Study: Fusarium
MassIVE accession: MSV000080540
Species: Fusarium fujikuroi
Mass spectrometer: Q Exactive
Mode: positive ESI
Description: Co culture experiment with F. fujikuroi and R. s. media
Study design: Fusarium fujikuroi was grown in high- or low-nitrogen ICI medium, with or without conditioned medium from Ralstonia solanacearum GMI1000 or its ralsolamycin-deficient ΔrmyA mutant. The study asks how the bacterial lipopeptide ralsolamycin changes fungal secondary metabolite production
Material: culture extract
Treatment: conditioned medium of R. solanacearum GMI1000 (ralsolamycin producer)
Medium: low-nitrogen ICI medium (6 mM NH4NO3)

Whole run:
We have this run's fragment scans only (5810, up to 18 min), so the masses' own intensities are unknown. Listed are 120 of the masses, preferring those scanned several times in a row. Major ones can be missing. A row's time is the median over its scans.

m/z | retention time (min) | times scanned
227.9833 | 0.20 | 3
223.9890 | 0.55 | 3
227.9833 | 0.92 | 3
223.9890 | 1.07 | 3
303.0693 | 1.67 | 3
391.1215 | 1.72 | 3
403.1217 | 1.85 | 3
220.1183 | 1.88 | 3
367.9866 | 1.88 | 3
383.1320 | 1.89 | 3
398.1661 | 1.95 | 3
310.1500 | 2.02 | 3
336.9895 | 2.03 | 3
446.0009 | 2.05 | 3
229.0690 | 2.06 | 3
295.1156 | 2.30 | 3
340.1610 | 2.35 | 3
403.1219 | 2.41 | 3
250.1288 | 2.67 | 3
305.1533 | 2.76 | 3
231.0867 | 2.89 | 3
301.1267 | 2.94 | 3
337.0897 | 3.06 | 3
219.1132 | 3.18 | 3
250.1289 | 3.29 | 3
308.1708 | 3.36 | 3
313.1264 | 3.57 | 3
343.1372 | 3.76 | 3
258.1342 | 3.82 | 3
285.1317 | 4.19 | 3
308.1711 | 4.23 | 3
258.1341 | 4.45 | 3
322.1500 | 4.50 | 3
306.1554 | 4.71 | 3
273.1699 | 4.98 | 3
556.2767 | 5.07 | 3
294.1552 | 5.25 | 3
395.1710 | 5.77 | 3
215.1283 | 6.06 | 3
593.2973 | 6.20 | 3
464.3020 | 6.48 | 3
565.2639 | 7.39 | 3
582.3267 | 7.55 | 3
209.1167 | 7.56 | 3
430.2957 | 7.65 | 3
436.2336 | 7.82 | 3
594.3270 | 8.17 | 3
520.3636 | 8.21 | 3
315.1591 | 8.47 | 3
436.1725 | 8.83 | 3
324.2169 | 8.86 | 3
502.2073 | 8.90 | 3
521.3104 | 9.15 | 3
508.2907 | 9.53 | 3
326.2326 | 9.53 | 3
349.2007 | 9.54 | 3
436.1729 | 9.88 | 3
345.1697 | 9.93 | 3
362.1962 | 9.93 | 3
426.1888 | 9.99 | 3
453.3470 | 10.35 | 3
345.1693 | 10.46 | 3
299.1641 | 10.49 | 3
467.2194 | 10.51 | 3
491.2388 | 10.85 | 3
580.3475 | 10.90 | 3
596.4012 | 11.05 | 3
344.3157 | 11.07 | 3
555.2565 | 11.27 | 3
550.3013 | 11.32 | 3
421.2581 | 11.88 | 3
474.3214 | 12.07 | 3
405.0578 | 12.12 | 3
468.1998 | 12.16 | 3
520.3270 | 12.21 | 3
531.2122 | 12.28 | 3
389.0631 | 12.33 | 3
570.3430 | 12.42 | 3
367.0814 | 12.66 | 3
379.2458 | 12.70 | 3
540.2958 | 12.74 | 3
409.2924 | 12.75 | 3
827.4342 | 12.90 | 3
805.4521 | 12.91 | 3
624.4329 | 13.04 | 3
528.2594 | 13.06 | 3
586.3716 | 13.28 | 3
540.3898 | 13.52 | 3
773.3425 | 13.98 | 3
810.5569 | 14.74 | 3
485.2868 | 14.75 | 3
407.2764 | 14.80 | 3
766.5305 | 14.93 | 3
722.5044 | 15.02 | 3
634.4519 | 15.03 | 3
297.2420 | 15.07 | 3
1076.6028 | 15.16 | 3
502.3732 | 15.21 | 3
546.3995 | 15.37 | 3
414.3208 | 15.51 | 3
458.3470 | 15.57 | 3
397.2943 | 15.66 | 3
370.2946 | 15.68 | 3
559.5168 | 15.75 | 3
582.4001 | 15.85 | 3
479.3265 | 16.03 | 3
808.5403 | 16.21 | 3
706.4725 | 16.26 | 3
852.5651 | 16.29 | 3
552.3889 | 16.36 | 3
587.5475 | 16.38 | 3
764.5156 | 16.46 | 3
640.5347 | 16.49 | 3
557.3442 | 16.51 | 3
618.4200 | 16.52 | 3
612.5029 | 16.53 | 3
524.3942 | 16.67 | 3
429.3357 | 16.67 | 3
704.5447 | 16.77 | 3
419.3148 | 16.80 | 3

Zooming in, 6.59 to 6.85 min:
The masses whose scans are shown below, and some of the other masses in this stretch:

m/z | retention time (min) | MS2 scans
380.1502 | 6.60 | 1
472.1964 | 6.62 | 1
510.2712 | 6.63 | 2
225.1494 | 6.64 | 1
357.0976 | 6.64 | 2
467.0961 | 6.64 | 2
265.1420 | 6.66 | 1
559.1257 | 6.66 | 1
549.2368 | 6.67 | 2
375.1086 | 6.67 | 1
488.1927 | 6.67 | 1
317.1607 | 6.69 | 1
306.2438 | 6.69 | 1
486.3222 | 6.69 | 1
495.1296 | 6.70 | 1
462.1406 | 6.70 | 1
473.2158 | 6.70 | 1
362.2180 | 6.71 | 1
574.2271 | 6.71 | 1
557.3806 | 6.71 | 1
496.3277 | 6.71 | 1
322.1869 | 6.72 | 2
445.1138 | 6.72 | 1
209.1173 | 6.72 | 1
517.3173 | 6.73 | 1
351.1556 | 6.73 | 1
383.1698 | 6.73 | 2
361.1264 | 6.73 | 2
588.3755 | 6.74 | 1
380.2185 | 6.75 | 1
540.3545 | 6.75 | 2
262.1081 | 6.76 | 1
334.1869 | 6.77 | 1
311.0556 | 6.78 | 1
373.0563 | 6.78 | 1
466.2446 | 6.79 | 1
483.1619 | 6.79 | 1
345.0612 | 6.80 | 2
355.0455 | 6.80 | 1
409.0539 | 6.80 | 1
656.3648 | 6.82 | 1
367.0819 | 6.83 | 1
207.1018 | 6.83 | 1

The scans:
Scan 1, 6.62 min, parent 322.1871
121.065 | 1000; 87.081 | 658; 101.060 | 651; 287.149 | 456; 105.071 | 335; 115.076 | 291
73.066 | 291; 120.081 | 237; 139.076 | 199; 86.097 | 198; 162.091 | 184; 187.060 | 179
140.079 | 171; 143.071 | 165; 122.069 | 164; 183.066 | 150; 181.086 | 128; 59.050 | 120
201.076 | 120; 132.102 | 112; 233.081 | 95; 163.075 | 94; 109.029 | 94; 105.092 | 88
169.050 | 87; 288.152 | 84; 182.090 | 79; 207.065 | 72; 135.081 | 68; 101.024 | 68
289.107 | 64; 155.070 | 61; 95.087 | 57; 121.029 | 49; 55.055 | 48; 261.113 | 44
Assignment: Best ion formula, uncertain: C14H28NO7+. This scan alone may not settle the call. (p = 0.68).
Peaks:
  59.050 C3H7O+
  73.066 C4H9O+
  87.081 C5H11O+
  101.024 C4H5O3+
  101.060 C5H9O2+
  105.071 C8H9+
  105.092 C5H13O2+
  109.029 C6H5O2+
  115.076 C6H11O2+
  121.029 C7H5O2+
  139.076 C8H11O2+
  143.071 C7H11O3+
  155.070 C8H11O3+
  162.091 C10H12NO+
  163.075 C10H11O2+
  169.050 C8H9O4+
  287.149 C14H23O6+ (H2O + NH3 lost)

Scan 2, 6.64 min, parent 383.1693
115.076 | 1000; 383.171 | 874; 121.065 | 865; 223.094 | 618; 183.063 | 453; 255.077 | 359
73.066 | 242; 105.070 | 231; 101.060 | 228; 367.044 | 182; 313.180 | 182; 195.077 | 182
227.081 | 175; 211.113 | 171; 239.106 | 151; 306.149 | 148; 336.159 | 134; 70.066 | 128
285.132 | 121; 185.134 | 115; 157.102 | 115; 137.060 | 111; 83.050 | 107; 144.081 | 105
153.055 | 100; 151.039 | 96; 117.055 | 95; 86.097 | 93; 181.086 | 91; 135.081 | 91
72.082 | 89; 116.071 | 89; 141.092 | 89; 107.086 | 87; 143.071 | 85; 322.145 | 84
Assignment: Small ions: 157.102 C12H13+, 144.081 C10H10N+, 143.071 C7H11O3+, 141.092 C8H13O2+, 117.055 C5H9O3+, 116.071 C5H10NO2+, 115.076 C6H11O2+, 107.086 C8H11+, 105.070 C8H9+, 101.060 C5H9O2+, 86.097 C5H12N+, 83.050 C5H7O+, 73.066 C4H9O+.

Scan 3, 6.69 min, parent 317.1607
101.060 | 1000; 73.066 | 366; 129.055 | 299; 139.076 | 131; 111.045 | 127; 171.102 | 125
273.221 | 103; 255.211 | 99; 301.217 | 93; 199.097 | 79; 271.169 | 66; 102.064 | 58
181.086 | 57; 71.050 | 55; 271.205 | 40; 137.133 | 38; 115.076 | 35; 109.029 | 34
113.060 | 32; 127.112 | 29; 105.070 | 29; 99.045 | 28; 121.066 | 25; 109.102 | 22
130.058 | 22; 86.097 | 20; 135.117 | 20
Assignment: Best ion formula, uncertain: C15H25O7+. The call may need more than this one scan. (p = 0.57).
Peaks:
  71.050 C4H7O+
  73.066 C4H9O+
  101.060 C5H9O2+
  111.045 C6H7O2+
  129.055 C6H9O3+
  139.076 C8H11O2+
  171.102 C9H15O3+
  181.086 C10H13O3+
  199.097 C10H15O4+

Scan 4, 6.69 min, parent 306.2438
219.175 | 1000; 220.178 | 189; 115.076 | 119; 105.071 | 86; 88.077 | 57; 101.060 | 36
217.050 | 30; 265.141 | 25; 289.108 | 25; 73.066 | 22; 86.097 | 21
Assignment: Best ion formula, uncertain: C19H32NO2+. (p = 0.58).
Peaks:
  88.077 C4H10NO+
  105.071 C8H9+
  115.076 C6H11O2+
  219.175 C15H23O+ (C4H9NO lost)

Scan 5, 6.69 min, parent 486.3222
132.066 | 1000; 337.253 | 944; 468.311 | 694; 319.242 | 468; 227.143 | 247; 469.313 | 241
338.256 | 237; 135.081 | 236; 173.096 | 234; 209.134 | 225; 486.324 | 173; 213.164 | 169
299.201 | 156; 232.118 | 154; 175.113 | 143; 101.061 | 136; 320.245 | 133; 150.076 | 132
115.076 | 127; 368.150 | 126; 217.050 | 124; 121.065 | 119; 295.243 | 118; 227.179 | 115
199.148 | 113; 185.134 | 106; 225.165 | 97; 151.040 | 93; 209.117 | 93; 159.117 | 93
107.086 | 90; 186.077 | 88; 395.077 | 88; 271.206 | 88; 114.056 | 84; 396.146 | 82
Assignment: Best ion formula, uncertain: C29H44NO5+. (p = 0.76).
Peaks:
  101.061 C5H9O2+
  107.086 C8H11+
  114.056 C5H8NO2+
  115.076 C6H11O2+
  132.066 C5H10NO3+
  150.076 C5H12NO4+
  151.040 C8H7O3+
  159.117 C12H15+
  173.096 C12H13O+
  175.113 C12H15O+
  185.134 C14H17+
  186.077 C8H12NO4+
  199.148 C15H19+
  209.117 C12H17O3+
  209.134 C16H17+
  213.164 C16H21+
  217.050 C12H9O4+
  225.165 C17H21+
  227.143 C16H19O+
  227.179 C17H23+
  232.118 C10H18NO5+
  271.206 C19H27O+
  295.243 C22H31+
  299.201 C20H27O2+
  319.242 C24H31+
  337.253 C24H33O+
  468.311 C29H42NO4+ (H2O lost)
  486.324 C29H44NO5+ (precursor)

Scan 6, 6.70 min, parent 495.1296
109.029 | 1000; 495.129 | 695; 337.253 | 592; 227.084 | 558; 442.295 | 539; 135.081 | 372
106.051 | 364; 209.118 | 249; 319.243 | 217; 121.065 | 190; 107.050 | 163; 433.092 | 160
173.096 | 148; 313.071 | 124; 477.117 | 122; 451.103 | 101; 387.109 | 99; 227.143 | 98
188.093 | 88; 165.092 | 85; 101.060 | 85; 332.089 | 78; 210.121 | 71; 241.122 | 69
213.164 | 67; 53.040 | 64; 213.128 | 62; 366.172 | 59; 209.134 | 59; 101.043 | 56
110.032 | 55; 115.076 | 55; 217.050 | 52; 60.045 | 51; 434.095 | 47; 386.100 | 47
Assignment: Small ions: 115.076 C6H11O2+, 109.029 C6H5O2+, 107.050 C7H7O+, 106.051 C3H8NO3+, 101.060 C5H9O2+, 60.045 C2H6NO+, 53.040 C4H5+.

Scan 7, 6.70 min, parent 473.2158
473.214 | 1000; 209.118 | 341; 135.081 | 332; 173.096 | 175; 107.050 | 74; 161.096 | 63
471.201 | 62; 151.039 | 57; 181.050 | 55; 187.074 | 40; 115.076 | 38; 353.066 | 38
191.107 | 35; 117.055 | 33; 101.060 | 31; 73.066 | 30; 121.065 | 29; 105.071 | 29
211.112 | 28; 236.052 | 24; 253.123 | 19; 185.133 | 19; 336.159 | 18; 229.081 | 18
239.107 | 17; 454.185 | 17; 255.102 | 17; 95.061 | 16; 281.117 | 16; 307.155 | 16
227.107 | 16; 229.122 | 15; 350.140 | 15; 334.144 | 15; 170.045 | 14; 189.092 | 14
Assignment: Tentative formulas, best first: C26H33O8+ 0.68; C19H38O11P+ 0.08. Assuming C26H33O8+: peaks explained: 307.155 C17H23O5+, 281.117 C18H17O3+, 255.102 C16H15O3+, 253.123 C17H17O2+, 239.107 C16H15O2+, 229.122 C15H17O2+, 227.107 C15H15O2+, 211.112 C15H15O+, 209.118 C12H17O3+, 191.107 C12H15O2+, 189.092 C12H13O2+, 185.133 C14H17+, 181.050 C9H9O4+, 173.096 C12H13O+, 161.096 C11H13O+, 151.039 C8H7O3+, 117.055 C5H9O3+, 115.076 C6H11O2+, 107.050 C7H7O+, 105.071 C8H9+, 101.060 C5H9O2+, 73.066 C4H9O+.

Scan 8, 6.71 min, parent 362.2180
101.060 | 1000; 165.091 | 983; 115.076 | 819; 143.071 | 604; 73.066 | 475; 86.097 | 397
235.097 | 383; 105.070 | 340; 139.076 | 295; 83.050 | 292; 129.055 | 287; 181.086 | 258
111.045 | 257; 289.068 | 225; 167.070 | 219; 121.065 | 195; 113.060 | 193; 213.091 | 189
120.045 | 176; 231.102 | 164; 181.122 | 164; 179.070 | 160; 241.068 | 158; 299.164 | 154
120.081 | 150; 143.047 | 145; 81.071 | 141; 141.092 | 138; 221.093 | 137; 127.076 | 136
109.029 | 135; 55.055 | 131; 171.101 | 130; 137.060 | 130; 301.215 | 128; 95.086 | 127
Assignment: Tentative formulas, best first: C17H32NO7+ 0.48. Small ions: 141.092 C8H13O2+, 120.081 C8H10N+, 115.076 C6H11O2+, 111.045 C6H7O2+, 109.029 C6H5O2+, 105.070 C8H9+, 101.060 C5H9O2+, 95.086 C7H11+, 86.097 C5H12N+, 83.050 C5H7O+, 81.071 C6H9+, 73.066 C4H9O+, 55.055 C4H7+. Often a marker: 86.097 (leucine or isoleucine immonium); isomers are possible.

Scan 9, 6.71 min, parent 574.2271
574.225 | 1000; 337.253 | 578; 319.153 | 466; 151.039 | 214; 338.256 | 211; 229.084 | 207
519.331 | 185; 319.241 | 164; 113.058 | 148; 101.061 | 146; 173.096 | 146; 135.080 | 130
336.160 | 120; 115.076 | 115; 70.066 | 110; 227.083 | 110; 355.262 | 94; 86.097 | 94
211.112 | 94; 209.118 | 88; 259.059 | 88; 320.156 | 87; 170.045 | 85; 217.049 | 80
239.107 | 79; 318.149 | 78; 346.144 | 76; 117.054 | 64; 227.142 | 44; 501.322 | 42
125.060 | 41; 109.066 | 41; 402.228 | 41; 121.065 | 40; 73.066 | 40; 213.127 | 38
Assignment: Small ions: 125.060 C7H9O2+, 117.054 C5H9O3+, 109.066 C7H9O+, 101.061 C5H9O2+, 86.097 C5H12N+, 73.066 C4H9O+, 70.066 C4H8N+. Often a marker: 86.097 (leucine or isoleucine immonium), 70.066 (proline immonium); isomers are possible.

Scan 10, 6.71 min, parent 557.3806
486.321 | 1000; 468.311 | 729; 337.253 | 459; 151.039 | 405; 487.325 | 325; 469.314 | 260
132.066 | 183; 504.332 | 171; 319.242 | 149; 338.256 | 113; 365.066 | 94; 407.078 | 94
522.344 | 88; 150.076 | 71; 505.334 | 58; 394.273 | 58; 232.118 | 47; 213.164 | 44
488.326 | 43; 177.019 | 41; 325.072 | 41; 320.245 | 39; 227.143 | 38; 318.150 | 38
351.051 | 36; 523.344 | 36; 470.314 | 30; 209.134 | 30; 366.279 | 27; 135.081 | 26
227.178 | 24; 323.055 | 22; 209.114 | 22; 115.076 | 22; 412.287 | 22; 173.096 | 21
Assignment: Likely formula C29H49NO8 ([M+NH4]+, ion C29H53N2O8+). (p = 0.89). Likely class: Steroids and steroid derivatives.
Ranked candidates for C29H49NO8 [M+NH4]+:
  CC(CCC(=O)NCC(=O)OCC(O)CO)C1CCC2C3C(O)CC4CC(O)CCC4(C)C3CC(O)C12C (in silico) 0.21
  other 0.79
Peaks:
  132.066 C5H10NO3+
  150.076 C5H12NO4+
  151.039 C8H7O3+
  177.019 C9H5O4+
  213.164 C16H21+
  232.118 C10H18NO5+
  468.311 C29H42NO4+
  486.321 C29H44NO5+
  504.332 C29H46NO6+ (2 H2O + NH3 lost)
  522.344 C29H48NO7+ (H2O + NH3 lost)

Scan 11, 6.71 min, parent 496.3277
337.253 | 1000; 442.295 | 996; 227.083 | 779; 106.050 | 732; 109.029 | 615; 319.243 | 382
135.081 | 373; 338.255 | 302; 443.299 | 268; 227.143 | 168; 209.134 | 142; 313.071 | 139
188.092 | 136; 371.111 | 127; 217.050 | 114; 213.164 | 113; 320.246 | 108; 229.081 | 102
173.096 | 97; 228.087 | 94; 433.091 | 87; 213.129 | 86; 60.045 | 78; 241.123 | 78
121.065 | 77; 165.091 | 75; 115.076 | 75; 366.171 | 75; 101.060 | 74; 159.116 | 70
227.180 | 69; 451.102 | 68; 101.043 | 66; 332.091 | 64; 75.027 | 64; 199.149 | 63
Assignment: [M+H]+ of C27H45NO7; probably Ser-CA, CC(CCC(=O)NC(CO)C(=O)O)C1CCC2C3C(O)CC4CC(O)CCC4(C)C3CC(O)C12C or a near isomer. (p = 0.76). Likely class: Steroids and steroid derivatives.
Peaks:
  60.045 C2H6NO+
  101.060 C5H9O2+
  106.050 C3H8NO3+
  109.029 C6H5O2+
  115.076 C6H11O2+
  159.116 C12H15+
  165.091 C10H13O2+
  173.096 C12H13O+
  188.092 C8H14NO4+
  199.149 C15H19+
  209.134 C16H17+
  213.129 C15H17O+
  213.164 C16H21+
  217.050 C12H9O4+
  227.143 C16H19O+
  227.180 C17H23+
  241.123 C16H17O2+
  319.243 C24H31+
  337.253 C24H33O+
  442.295 C27H40NO4+ (3 H2O lost)

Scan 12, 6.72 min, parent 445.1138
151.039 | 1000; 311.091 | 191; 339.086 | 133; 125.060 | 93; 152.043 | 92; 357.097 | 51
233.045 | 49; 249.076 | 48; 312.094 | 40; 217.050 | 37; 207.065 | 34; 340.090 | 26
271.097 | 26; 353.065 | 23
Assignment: Tentative formulas, best first: C14H25N2O12S+ 0.14. Small ions: 125.060 C7H9O2+.

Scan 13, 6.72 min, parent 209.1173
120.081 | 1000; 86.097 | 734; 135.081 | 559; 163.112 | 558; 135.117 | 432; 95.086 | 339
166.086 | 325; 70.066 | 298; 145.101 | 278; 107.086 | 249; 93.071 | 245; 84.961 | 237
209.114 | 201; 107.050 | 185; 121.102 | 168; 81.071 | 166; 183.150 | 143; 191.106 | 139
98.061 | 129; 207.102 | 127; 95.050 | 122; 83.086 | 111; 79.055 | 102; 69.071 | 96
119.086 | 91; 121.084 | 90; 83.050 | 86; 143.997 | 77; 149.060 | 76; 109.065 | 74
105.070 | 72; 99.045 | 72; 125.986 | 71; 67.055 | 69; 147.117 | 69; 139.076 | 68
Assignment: Losses from the precursor: H2O to 191.106, CH2O2 to 163.112, CH2O2 + H2O to 145.101, C2H2O3 to 135.117. Small ions: 147.117 C11H15+, 145.101 C11H13+, 135.117 C10H15+, 121.102 C9H13+, 119.086 C9H11+, 109.065 C7H9O+, 107.086 C8H11+, 107.050 C7H7O+, 105.070 C8H9+, 99.045 C5H7O2+, 95.086 C7H11+, 95.050 C6H7O+, 93.071 C7H9+, 86.097 C5H12N+, 83.086 C6H11+, 83.050 C5H7O+, 81.071 C6H9+, 79.055 C6H7+, 70.066 C4H8N+, 69.071 C5H9+, 67.055 C5H7+. Often a marker: 86.097 (leucine or isoleucine immonium), 70.066 (proline immonium); isomers are possible.

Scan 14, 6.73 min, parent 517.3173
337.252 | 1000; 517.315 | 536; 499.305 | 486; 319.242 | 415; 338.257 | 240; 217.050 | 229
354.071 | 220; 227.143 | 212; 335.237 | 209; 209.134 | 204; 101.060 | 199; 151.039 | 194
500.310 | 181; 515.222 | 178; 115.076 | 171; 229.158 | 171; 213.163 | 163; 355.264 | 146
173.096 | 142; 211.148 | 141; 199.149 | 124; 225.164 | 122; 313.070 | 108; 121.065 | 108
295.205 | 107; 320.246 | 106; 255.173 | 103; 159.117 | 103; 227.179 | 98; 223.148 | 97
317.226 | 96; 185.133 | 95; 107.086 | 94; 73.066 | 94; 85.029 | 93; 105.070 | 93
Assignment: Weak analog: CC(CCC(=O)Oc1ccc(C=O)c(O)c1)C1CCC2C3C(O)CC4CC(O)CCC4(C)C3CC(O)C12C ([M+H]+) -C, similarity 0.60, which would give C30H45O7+. Tentative formulas, best first: C30H45O7+ 0.84. Assuming C30H45O7+: fragments: 499.305 C30H43O6+, 355.264 C24H35O2+, 337.252 C24H33O+, 335.237 C24H31O+, 319.242 C24H31+, 295.205 C21H27O+, 229.158 C16H21O+, 227.179 C17H23+, 227.143 C16H19O+, 225.164 C17H21+, 223.148 C17H19+, 217.050 C12H9O4+, 213.163 C16H21+, 211.148 C16H19+, 209.134 C16H17+, 199.149 C15H19+, 185.133 C14H17+, 173.096 C12H13O+, 159.117 C12H15+, 151.039 C8H7O3+, 115.076 C6H11O2+, 107.086 C8H11+, 105.070 C8H9+, 101.060 C5H9O2+, 85.029 C4H5O2+, 73.066 C4H9O+.

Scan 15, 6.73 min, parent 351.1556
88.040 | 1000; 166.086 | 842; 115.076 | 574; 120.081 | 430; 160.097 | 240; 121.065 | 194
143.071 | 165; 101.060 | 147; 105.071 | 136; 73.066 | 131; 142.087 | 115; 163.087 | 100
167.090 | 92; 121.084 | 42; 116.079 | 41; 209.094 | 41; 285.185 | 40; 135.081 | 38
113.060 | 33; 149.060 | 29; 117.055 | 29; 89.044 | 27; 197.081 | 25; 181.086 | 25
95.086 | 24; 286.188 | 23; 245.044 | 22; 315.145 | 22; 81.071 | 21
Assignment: Tentative formulas, best first: C17H23N2O6+ 0.22. Small ions: 120.081 C8H10N+, 115.076 C6H11O2+, 105.071 C8H9+, 101.060 C5H9O2+, 88.040 C3H6NO2+, 73.066 C4H9O+. Often a marker: 120.081 (phenylalanine immonium); isomers are possible.

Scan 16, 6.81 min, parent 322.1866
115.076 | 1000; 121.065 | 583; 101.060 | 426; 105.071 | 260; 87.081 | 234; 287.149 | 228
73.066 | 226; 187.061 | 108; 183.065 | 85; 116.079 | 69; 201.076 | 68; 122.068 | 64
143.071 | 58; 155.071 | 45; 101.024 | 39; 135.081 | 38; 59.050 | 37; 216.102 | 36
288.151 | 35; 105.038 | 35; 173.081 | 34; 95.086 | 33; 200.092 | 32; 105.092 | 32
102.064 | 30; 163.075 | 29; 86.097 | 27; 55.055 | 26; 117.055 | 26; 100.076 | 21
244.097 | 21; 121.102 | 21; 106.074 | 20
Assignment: Best ion formula, uncertain: C14H28NO7+. This scan alone may not settle the call. (p = 0.74).
Peaks:
  73.066 C4H9O+
  87.081 C5H11O+
  101.060 C5H9O2+
  105.071 C8H9+
  115.076 C6H11O2+
  143.071 C7H11O3+
  155.071 C8H11O3+
  287.149 C14H23O6+ (H2O + NH3 lost)

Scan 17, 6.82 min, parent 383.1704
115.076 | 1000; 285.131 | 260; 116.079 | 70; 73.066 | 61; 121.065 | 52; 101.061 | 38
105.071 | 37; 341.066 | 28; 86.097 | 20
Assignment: Small ions: 115.076 C6H11O2+, 73.066 C4H9O+.

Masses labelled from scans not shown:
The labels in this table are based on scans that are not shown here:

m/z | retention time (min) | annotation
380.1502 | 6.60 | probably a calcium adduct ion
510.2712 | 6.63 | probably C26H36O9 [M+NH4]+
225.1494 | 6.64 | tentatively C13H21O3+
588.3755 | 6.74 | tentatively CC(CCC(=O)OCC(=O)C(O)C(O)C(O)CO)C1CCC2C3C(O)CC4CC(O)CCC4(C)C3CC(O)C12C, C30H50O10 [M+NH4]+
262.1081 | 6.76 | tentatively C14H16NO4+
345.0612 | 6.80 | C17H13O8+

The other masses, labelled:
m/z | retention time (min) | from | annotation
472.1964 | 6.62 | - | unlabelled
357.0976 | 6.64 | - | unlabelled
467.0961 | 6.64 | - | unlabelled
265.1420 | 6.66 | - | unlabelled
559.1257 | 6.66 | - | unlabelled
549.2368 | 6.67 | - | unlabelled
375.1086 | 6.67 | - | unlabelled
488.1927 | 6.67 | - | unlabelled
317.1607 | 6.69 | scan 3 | tentatively C15H25O7+
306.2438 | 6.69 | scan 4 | tentatively C19H32NO2+
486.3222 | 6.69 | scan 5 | tentatively C29H44NO5+
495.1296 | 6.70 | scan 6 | unlabelled
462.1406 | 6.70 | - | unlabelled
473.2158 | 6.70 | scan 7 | unlabelled
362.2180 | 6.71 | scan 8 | unlabelled
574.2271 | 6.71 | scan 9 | unlabelled
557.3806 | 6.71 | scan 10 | probably C29H49NO8 [M+NH4]+
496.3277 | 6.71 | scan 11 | likely Ser-CA or an isomer, C27H45NO7 [M+H]+
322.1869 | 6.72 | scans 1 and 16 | tentatively C14H28NO7+
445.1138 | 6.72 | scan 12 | unlabelled
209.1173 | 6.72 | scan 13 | unlabelled
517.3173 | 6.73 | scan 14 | unlabelled
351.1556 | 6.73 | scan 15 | unlabelled
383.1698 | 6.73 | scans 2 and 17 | unlabelled
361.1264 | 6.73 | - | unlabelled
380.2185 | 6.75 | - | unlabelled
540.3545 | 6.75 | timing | probably [M+H]+ of the molecule that gives 557.3806 (C29H49NO8)
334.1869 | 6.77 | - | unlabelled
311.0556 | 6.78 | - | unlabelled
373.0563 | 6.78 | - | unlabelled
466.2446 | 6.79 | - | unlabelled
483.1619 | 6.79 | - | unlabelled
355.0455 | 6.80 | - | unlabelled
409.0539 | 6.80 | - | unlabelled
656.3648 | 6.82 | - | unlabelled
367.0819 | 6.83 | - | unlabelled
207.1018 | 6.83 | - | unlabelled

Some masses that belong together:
- At 6.71 min, 2 masses probably come from one molecule, C29H49NO8: 557.3806 [M+NH4]+ and 540.3545 [M+H]+.